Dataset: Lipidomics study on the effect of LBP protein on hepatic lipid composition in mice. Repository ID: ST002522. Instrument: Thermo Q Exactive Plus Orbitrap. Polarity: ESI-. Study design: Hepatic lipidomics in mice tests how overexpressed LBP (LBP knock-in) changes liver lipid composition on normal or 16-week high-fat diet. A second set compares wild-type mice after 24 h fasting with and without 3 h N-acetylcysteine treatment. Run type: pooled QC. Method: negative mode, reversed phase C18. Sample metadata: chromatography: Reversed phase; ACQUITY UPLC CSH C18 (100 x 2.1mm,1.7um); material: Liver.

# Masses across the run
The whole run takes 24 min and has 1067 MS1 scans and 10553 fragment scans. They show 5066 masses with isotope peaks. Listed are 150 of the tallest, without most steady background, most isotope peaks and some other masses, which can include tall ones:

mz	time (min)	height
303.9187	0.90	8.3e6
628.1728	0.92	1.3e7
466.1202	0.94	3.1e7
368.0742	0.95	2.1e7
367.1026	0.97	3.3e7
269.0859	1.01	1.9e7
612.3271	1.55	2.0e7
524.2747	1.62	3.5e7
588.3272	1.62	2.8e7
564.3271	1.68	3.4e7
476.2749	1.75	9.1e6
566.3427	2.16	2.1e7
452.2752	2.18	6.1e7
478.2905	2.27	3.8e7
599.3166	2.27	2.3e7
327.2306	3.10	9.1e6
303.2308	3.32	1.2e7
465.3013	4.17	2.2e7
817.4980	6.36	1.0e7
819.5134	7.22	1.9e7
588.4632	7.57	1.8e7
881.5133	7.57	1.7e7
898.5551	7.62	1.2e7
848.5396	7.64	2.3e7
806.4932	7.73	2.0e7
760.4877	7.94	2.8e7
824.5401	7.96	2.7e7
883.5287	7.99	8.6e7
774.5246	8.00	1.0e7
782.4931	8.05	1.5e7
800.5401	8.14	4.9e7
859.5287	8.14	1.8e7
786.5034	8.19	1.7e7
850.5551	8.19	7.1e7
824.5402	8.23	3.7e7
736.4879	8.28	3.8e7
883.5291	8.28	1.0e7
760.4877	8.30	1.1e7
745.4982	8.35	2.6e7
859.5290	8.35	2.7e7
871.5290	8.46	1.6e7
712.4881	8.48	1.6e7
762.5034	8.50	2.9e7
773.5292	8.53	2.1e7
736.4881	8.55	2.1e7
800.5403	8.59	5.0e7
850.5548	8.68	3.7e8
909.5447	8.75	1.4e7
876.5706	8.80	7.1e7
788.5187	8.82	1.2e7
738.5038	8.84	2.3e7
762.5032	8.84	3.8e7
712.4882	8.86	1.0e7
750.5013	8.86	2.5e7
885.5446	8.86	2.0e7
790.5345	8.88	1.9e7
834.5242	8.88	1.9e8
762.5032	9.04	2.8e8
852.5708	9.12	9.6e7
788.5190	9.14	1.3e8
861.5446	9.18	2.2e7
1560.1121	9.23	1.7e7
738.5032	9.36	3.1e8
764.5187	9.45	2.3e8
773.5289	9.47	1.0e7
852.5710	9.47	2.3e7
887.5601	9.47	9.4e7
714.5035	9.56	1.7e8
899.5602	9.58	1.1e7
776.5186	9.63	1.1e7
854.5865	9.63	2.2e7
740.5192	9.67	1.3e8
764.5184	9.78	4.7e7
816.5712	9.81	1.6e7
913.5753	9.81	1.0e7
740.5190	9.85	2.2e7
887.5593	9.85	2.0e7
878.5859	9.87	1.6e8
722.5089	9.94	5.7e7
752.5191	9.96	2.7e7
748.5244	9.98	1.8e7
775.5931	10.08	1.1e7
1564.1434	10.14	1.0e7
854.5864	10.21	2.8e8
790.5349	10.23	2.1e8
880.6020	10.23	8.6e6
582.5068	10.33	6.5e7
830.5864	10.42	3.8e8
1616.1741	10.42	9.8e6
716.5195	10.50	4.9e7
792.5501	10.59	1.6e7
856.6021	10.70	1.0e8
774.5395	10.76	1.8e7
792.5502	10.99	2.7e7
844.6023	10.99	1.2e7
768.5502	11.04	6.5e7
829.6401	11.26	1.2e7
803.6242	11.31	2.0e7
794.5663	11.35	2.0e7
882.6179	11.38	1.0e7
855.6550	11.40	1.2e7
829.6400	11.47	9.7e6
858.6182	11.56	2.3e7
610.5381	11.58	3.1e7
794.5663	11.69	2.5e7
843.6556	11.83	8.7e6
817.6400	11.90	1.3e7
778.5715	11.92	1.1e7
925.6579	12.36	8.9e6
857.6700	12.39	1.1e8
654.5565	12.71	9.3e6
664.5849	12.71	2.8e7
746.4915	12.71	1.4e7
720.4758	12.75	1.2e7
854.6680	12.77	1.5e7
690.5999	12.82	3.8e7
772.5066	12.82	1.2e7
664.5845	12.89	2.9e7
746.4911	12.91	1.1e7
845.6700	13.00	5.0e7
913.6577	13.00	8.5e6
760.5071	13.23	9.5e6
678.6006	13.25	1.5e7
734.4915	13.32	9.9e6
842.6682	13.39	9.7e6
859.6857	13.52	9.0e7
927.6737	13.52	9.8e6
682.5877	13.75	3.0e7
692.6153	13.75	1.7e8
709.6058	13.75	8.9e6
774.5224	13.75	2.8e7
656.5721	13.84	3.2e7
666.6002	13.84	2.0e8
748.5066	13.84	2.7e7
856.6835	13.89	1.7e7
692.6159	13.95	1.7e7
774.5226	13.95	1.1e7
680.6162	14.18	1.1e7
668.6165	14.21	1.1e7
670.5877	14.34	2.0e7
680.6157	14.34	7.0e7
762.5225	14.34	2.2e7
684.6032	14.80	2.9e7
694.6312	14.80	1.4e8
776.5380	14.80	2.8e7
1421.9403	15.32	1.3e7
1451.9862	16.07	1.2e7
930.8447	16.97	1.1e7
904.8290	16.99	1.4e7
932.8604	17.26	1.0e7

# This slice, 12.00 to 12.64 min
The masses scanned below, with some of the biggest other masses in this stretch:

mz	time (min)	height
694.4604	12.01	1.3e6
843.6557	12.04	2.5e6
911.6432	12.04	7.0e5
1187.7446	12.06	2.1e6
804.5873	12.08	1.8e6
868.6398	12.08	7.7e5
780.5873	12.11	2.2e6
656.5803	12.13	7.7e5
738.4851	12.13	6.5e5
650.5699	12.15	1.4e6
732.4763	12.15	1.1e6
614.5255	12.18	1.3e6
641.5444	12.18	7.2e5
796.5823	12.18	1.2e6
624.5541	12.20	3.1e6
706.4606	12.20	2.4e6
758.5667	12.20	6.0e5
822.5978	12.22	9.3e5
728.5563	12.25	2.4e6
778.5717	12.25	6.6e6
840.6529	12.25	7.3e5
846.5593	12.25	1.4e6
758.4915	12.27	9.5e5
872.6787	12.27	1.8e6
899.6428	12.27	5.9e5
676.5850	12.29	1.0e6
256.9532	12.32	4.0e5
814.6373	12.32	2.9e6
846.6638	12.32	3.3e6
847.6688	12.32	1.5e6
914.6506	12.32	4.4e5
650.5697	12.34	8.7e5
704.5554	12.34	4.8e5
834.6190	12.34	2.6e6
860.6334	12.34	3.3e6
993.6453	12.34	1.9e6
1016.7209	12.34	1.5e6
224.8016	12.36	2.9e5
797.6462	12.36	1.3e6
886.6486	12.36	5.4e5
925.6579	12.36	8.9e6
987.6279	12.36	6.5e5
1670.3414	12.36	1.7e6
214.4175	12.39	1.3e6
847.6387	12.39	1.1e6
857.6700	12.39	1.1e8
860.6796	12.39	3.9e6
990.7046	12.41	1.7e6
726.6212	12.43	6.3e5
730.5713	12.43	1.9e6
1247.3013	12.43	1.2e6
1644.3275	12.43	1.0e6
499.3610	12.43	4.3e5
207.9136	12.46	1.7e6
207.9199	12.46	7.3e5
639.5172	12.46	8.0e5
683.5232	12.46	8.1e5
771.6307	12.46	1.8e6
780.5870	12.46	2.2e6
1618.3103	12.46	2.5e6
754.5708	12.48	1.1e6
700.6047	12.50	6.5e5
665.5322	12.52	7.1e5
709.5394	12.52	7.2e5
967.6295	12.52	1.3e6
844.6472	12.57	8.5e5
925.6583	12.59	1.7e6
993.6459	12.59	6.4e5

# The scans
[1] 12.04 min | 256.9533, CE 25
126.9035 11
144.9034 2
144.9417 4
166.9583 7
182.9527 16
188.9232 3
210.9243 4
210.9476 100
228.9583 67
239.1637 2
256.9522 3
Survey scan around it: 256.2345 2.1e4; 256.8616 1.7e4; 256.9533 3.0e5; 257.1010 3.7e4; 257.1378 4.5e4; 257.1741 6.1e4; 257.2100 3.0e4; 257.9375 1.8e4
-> Likely inorganic or metal-containing ion. (p = 0.80)

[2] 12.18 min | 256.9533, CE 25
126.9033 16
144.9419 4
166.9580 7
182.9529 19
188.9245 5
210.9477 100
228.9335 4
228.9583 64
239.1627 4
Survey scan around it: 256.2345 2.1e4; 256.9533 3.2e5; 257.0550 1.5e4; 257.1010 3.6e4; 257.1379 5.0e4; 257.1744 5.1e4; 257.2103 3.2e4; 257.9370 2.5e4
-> Likely inorganic or metal-containing ion. (p = 0.80)

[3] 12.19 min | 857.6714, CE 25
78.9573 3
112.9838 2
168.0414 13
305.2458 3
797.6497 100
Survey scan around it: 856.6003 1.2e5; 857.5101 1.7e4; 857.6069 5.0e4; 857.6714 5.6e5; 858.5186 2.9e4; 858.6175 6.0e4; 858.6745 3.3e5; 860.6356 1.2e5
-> [M+HCOO]- of SM 42:2;O2, C47H93N2O6P (rule-based lipid annotation).
Assigned peaks:
- m/z 797.6497 C46H90N2O6P- loss of C2H4O2
- m/z 168.0414 C4H11NO4P-

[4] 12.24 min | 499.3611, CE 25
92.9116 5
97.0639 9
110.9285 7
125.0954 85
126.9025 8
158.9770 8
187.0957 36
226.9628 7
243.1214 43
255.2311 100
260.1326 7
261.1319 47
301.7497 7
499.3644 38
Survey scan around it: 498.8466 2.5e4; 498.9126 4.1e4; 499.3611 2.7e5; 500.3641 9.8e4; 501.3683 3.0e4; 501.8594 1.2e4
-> The ion is C28H51O7-. (p = 1.00). Likely class: Glycerolipids.
Assigned peaks:
- m/z 499.3644 C28H51O7- precursor
- m/z 261.1319 C12H21O6-
- m/z 255.2311 C16H31O2-
- m/z 243.1214 C12H19O5-
- m/z 187.0957 C9H15O4-
- m/z 125.0954 C8H13O-

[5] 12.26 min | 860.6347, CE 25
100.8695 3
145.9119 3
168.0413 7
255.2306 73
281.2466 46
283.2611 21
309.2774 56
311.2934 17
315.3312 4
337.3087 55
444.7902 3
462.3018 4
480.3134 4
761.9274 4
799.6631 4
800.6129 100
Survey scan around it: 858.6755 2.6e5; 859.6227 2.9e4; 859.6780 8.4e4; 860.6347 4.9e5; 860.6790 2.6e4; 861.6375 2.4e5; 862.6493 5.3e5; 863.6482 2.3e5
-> Fragments are those of a phosphatidylcholine. Mass fits PC 38:1, C46H90NO8P, as [M+HCOO]-.
Assigned peaks:
- m/z 800.6129 C45H87NO8P- loss of C2H4O2
- m/z 337.3087 C22H41O2-
- m/z 311.2934 C20H39O2-
- m/z 309.2774 C20H37O2-
- m/z 281.2466 C18H33O2-
- m/z 255.2306 C16H31O2-
- m/z 168.0413 C4H11NO4P-

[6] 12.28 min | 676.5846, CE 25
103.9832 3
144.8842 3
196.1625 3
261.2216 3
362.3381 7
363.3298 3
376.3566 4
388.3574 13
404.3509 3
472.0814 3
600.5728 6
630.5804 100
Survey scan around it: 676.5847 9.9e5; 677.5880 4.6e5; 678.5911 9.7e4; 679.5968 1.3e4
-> The ion is C42H78NO5-.

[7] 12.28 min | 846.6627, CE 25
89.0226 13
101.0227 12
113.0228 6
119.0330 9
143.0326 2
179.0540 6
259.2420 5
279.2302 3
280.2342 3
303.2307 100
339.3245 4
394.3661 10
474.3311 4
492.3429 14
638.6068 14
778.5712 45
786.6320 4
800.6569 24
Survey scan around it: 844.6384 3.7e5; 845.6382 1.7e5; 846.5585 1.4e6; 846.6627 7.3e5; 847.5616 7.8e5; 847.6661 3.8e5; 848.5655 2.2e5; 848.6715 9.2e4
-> The ion is C47H92NO11-. (p = 0.98). Likely class: Fatty Acyls.
Assigned peaks:
- m/z 800.6569 C46H90NO9- loss of CH2O2
- m/z 394.3661 C25H48NO2-
- m/z 303.2307 C20H31O2-
- m/z 259.2420 C19H31-
- m/z 179.0540 C6H11O6-
- m/z 113.0228 C5H5O3-
- m/z 101.0227 C4H5O3-

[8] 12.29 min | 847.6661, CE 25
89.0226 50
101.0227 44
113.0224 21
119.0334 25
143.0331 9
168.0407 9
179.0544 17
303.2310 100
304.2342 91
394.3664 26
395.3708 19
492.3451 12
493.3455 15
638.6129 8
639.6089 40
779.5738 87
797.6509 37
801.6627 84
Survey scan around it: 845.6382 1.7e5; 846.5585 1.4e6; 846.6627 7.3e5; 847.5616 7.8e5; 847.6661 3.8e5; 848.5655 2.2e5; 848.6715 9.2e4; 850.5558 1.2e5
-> The ion is C47H92NO11-. The selected precursor is its M+1 isotope peak. The spectrum may be mixed.

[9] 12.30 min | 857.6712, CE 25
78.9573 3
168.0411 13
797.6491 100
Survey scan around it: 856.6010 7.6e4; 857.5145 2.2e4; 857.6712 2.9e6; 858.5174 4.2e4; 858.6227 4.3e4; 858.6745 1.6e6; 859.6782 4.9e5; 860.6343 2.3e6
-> The ion is C48H94N2O8P-. (p = 1.00). Likely class: Sphingolipids.
Assigned peaks:
- m/z 797.6491 C46H90N2O6P- loss of C2H4O2
- m/z 168.0411 C4H11NO4P-

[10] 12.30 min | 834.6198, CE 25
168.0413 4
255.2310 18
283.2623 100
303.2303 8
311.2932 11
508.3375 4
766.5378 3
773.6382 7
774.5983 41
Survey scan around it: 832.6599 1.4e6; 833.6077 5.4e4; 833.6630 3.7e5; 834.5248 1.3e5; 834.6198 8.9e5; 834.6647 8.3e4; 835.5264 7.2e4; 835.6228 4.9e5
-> The fragments point to phosphatidylcholine: PC 18:0_18:0, C44H88NO8P, [M+HCOO]-.
Assigned peaks:
- m/z 774.5983 C43H85NO8P- loss of C2H4O2
- m/z 508.3375 C25H51NO7P-
- m/z 311.2932 C20H39O2-
- m/z 303.2303 C20H31O2-
- m/z 283.2623 C18H35O2-
- m/z 255.2310 C16H31O2-
- m/z 168.0413 C4H11NO4P-

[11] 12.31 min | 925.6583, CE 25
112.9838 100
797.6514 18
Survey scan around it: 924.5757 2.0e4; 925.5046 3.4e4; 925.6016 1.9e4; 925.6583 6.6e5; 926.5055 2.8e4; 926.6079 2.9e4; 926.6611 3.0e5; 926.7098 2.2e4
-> Comes out with scan 3, and together they fit one molecule, C47H93N2O6P, as [M+HCOO]- there and [M+HCOO+HCOONa]- here. That would make the ion C49H95N2NaO10P-.
Assigned peaks:
- m/z 112.9838 C2H2NaO4-

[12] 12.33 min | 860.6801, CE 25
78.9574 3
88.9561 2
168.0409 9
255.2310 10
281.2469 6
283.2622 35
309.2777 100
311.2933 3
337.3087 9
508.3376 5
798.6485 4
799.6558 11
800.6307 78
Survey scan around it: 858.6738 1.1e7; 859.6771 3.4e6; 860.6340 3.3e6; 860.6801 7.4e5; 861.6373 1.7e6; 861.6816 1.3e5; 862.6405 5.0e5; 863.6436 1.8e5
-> Best ion formula, uncertain: C48H94NO11-. This ion alone may not settle the call. (p = 0.63) The spectrum may be mixed.
Assigned peaks:
- m/z 337.3087 C22H41O2-
- m/z 309.2777 C20H37O2-
- m/z 283.2622 C18H35O2-
- m/z 281.2469 C18H33O2-
- m/z 255.2310 C16H31O2-

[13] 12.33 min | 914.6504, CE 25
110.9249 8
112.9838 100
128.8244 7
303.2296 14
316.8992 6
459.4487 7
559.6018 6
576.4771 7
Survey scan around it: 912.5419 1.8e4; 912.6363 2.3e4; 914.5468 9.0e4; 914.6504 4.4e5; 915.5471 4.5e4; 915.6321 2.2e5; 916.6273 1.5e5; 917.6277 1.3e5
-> Best ion formula, uncertain: C48H93NNaO13-. This ion alone may not settle the call. Some main peaks are unassigned, so the spectrum may be mixed.

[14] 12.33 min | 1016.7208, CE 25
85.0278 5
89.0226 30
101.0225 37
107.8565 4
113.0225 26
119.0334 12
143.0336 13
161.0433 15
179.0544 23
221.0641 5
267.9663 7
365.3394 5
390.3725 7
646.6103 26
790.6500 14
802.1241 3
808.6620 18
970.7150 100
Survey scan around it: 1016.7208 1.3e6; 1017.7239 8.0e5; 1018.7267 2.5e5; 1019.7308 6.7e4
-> The ion is C55H102NO15-. (p = 0.98). Likely class: Sphingolipids.
Assigned peaks:
- m/z 970.7150 C54H100NO13- loss of CH2O2
- m/z 808.6620 C48H90NO8-
- m/z 790.6500 C48H88NO7-
- m/z 646.6103 C42H80NO3-
- m/z 365.3394 C24H45O2-
- m/z 221.0641 C8H13O7-
- m/z 179.0544 C6H11O6-
- m/z 161.0433 C6H9O5-
- m/z 143.0336 C6H7O4-
- m/z 119.0334 C4H7O4-

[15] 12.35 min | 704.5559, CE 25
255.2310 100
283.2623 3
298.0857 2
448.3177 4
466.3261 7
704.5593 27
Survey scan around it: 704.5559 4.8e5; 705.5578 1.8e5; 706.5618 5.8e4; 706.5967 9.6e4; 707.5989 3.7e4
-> The ion is C39H79NO7P-. (p = 0.98). Likely class: Glycerophospholipids.
Assigned peaks:
- m/z 704.5593 C39H79NO7P- precursor
- m/z 466.3261 C23H49NO6P-
- m/z 448.3177 C23H47NO5P-
- m/z 255.2310 C16H31O2-

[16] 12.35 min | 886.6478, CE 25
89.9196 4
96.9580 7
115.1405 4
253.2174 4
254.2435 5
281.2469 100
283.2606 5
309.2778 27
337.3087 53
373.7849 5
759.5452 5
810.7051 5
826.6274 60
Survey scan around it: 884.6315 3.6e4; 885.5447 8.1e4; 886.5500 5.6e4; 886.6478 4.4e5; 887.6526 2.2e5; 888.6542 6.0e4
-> Fragments are those of a phosphatidylcholine. Mass fits PC 40:2, C48H92NO8P, as [M+HCOO]-.
Assigned peaks:
- m/z 826.6274 C47H89NO8P- loss of C2H4O2
- m/z 337.3087 C22H41O2-
- m/z 309.2778 C20H37O2-
- m/z 281.2469 C18H33O2-

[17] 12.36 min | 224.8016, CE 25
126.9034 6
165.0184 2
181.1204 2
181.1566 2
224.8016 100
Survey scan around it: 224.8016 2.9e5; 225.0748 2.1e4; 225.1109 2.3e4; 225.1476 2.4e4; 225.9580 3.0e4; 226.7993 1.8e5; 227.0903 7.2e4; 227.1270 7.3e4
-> Likely inorganic or metal-containing ion. This scan alone may not settle the call. (p = 0.78)

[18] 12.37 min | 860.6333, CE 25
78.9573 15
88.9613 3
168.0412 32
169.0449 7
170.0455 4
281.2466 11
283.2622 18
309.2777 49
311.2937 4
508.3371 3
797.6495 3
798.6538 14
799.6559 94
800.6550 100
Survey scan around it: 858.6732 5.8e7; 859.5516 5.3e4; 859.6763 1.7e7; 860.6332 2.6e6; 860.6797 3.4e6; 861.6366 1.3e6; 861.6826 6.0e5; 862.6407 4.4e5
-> Best ion formula, uncertain: C47H91NO10P-. The spectrum may be mixed.

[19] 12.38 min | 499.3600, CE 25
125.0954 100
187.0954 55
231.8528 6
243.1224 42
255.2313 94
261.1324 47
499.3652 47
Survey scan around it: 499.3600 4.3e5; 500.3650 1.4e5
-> The ion is C28H51O7-. (p = 1.00). Likely class: Glycerolipids.
Assigned peaks:
- m/z 499.3652 C28H51O7- precursor
- m/z 261.1324 C12H21O6-
- m/z 255.2313 C16H31O2-
- m/z 243.1224 C12H19O5-
- m/z 187.0954 C9H15O4-
- m/z 125.0954 C8H13O-

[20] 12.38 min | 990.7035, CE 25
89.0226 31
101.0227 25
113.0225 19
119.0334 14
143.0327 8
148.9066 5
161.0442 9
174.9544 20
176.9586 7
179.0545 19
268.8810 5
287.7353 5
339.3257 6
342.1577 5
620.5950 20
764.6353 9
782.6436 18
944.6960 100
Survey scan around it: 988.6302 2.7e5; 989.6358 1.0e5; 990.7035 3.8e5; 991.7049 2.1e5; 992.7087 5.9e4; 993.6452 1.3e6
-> The ion is C53H100NO15-. (p = 0.97). Likely class: Sphingolipids.
Assigned peaks:
- m/z 944.6960 C52H98NO13- loss of CH2O2
- m/z 782.6436 C46H88NO8-
- m/z 764.6353 C46H86NO7-
- m/z 620.5950 C40H78NO3-
- m/z 179.0545 C6H11O6-
- m/z 161.0442 C6H9O5-
- m/z 119.0334 C4H7O4-
- m/z 101.0227 C4H5O3-

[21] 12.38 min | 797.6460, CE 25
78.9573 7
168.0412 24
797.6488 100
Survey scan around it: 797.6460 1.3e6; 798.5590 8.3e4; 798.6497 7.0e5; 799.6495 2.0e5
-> Elutes with scan 9, whose fragments include this mass, so it may be a piece broken off in the ion source. From this scan alone: Likely the lipid SM 41:2;O2 (C46H91N2O6P, [M-H]-). (p = 0.88).
Assigned peaks:
- m/z 797.6488 C46H90N2O6P- precursor
- m/z 168.0412 C4H11NO4P-

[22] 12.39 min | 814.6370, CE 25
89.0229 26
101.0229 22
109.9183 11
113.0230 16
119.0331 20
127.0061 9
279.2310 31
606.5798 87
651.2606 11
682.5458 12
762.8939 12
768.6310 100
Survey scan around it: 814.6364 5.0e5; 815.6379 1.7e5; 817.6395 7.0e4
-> The ion is C46H88NO10-. (p = 1.00).
Assigned peaks:
- m/z 768.6310 C45H86NO8- loss of CH2O2
- m/z 606.5798 C39H76NO3-
- m/z 279.2310 C18H31O2-
- m/z 119.0331 C4H7O4-
- m/z 113.0230 C5H5O3-
- m/z 101.0229 C4H5O3-
- m/z 89.0229 C3H5O3-

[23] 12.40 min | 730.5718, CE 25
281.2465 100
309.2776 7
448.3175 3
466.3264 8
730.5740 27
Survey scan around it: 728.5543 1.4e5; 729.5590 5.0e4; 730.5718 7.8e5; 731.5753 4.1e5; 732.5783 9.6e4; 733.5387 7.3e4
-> The ion is C41H81NO7P-. (p = 1.00). Likely class: Glycerophospholipids.
Assigned peaks:
- m/z 730.5740 C41H81NO7P- precursor
- m/z 466.3264 C23H49NO6P-
- m/z 309.2776 C20H37O2-
- m/z 281.2465 C18H33O2-

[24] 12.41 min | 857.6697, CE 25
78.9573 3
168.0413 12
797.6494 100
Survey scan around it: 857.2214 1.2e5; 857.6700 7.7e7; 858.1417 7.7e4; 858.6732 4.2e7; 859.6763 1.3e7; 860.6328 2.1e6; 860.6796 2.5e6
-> The ion is C48H94N2O8P-. (p = 1.00). Likely class: Sphingolipids.
Assigned peaks:
- m/z 797.6494 C46H90N2O6P- loss of C2H4O2
- m/z 168.0413 C4H11NO4P-

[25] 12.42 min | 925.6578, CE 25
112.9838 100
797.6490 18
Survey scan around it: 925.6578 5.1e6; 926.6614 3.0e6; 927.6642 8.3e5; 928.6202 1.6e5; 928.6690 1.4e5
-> This mass peaks at the same time as that of scan 3, and the two masses fit one molecule, C47H93N2O6P, as [M+HCOO]- there and [M+HCOO+HCOONa]- here. The ion is then C49H95N2NaO10P-.
Assigned peaks:
- m/z 797.6490 C46H90N2O6P- loss of C3H5NaO4
- m/z 112.9838 C2H2NaO4-

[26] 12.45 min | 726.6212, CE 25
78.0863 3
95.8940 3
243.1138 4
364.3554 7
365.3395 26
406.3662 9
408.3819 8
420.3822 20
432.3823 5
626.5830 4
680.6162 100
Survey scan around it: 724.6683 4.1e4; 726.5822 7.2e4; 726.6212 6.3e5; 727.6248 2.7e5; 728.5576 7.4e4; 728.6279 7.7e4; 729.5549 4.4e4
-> The ion is C43H84NO7-. (p = 1.00). Likely class: Sphingolipids.
Assigned peaks:
- m/z 680.6162 C42H82NO5- loss of CH2O2
- m/z 420.3822 C27H50NO2-
- m/z 408.3819 C26H50NO2-
- m/z 406.3662 C26H48NO2-
- m/z 365.3395 C24H45O2-
- m/z 364.3554 C24H46NO-

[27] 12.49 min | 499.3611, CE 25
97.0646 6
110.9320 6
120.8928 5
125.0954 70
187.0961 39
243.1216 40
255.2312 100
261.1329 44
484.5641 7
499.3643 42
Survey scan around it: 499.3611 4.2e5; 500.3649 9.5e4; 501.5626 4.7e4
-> The ion is C28H51O7-. (p = 1.00). Likely class: Glycerolipids.
Assigned peaks:
- m/z 499.3643 C28H51O7- precursor
- m/z 261.1329 C12H21O6-
- m/z 255.2312 C16H31O2-
- m/z 243.1216 C12H19O5-
- m/z 187.0961 C9H15O4-
- m/z 125.0954 C8H13O-
- m/z 97.0646 C6H9O-

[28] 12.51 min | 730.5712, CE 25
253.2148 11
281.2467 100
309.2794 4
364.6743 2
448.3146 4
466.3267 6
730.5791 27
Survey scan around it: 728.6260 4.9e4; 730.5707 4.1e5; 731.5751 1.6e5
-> Ion C41H81NO7P-, likely [M-H]- of C41H82NO7P; structure open. (p = 0.98). Likely class: Glycerophospholipids.
Assigned peaks:
- m/z 466.3267 C23H49NO6P-
- m/z 281.2467 C18H33O2-
- m/z 253.2148 C16H29O2-

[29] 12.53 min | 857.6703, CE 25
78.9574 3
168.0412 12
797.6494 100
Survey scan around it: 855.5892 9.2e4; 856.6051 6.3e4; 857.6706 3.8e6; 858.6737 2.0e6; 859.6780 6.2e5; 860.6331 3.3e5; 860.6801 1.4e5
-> The ion is C48H94N2O8P-. (p = 1.00). Likely class: Sphingolipids.
Assigned peaks:
- m/z 797.6494 C46H90N2O6P- loss of C2H4O2
- m/z 168.0412 C4H11NO4P-

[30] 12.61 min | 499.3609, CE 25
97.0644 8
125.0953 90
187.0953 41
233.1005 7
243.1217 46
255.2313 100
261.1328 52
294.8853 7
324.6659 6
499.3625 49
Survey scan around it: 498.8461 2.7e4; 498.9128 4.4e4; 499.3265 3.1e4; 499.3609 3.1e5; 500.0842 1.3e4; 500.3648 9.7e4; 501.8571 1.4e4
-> The ion is C28H51O7-. (p = 1.00). Likely class: Glycerolipids.
Assigned peaks:
- m/z 499.3625 C28H51O7- precursor
- m/z 261.1328 C12H21O6-
- m/z 255.2313 C16H31O2-
- m/z 243.1217 C12H19O5-
- m/z 233.1005 C10H17O6-
- m/z 187.0953 C9H15O4-
- m/z 125.0953 C8H13O-
- m/z 97.0644 C6H9O-

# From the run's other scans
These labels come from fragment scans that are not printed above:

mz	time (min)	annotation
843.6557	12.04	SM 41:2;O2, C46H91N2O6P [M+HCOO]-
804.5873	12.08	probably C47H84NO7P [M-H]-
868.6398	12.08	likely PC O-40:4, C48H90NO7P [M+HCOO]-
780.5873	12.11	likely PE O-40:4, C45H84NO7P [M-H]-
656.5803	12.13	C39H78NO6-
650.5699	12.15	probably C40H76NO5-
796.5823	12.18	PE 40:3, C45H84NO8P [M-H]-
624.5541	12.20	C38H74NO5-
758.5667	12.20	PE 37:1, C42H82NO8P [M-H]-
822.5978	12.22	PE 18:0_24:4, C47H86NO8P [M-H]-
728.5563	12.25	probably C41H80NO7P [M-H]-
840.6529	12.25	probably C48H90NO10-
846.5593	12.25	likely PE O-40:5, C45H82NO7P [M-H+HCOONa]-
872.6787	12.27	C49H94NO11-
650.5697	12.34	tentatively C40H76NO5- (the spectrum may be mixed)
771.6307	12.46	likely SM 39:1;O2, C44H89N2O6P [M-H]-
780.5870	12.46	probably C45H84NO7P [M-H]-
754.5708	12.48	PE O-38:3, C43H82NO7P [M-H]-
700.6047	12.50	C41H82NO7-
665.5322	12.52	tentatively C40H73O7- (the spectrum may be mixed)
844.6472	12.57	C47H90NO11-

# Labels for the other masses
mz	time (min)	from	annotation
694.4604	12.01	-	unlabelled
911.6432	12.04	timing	probably [M+HCOO+HCOONa]- of the molecule that gives 843.6557 (SM 41:2;O2)
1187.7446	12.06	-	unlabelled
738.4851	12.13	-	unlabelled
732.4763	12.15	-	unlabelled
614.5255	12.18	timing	probably [M+Cl]- of the molecule that gives 624.5541 (C37H73NO3)
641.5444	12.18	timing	probably [M+NO3]- of the molecule that gives 624.5541 (C37H73NO3)
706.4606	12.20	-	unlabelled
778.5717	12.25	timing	probably [M-H]- of the molecule that gives 846.5593 (likely PE O-40:5)
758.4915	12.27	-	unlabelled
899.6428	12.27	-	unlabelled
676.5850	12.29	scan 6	probably C42H78NO5-
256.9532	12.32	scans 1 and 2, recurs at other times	probably an inorganic or metal-containing ion (perhaps background, or a peak's tail)
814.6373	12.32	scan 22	C46H88NO10-
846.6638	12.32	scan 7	C47H92NO11-
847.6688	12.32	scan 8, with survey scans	probably an isotope peak of 846.6638
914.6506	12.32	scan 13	tentatively C48H93NNaO13- (the spectrum may be mixed)
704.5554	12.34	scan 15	C39H79NO7P-
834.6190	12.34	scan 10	PC 18:0_18:0, C44H88NO8P [M+HCOO]-
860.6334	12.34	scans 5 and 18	PC 38:1, C46H90NO8P [M+HCOO]-
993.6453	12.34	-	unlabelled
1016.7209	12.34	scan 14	C55H102NO15-
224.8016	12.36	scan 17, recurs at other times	probably an inorganic or metal-containing ion (perhaps background, or a peak's tail)
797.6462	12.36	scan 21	likely SM 41:2;O2, C46H91N2O6P [M-H]-
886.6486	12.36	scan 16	PC 40:2, C48H92NO8P [M+HCOO]-
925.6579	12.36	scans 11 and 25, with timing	probably [M+HCOO+HCOONa]- of the molecule that gives 857.6700 (SM 42:2;O2)
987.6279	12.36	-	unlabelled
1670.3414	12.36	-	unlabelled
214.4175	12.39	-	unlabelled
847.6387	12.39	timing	probably [M+Cl]- of the molecule that gives 857.6700 (SM 42:2;O2)
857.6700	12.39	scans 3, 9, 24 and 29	SM 42:2;O2, C47H93N2O6P [M+HCOO]-
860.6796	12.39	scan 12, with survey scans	probably an isotope peak of 857.6700, and not the ion that its scan alone suggests
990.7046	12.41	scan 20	C53H100NO15-
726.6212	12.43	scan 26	C43H84NO7-
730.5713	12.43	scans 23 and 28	probably C41H82NO7P [M-H]-
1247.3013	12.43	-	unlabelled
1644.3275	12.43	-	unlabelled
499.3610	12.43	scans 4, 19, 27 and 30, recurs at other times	C28H51O7- (perhaps background, or a peak's tail)
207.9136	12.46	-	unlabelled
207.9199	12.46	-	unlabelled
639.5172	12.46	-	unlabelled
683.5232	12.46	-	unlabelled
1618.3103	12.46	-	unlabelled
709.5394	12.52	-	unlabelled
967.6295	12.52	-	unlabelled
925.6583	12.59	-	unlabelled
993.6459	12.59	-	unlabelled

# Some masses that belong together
- At 12.04 min, 2 masses probably come from one molecule, SM 41:2;O2 (C46H91N2O6P): 843.6557 [M+HCOO]- and 911.6432 [M+HCOO+HCOONa]-.
- At 12.20 min, 3 masses probably come from one molecule, C37H73NO3: 624.5541 [M+HCOO]-, 614.5255 [M+Cl]- and 641.5444 [M+NO3]-.
- At 12.25 min, 2 masses probably come from one molecule, likely PE O-40:5 (C45H82NO7P): 846.5593 [M-H+HCOONa]- and 778.5717 [M-H]-.
- At 12.39 min, 3 masses probably come from one molecule, SM 42:2;O2 (C47H93N2O6P): 857.6700 [M+HCOO]-, 847.6387 [M+Cl]- and 925.6579 [M+HCOO+HCOONa]-.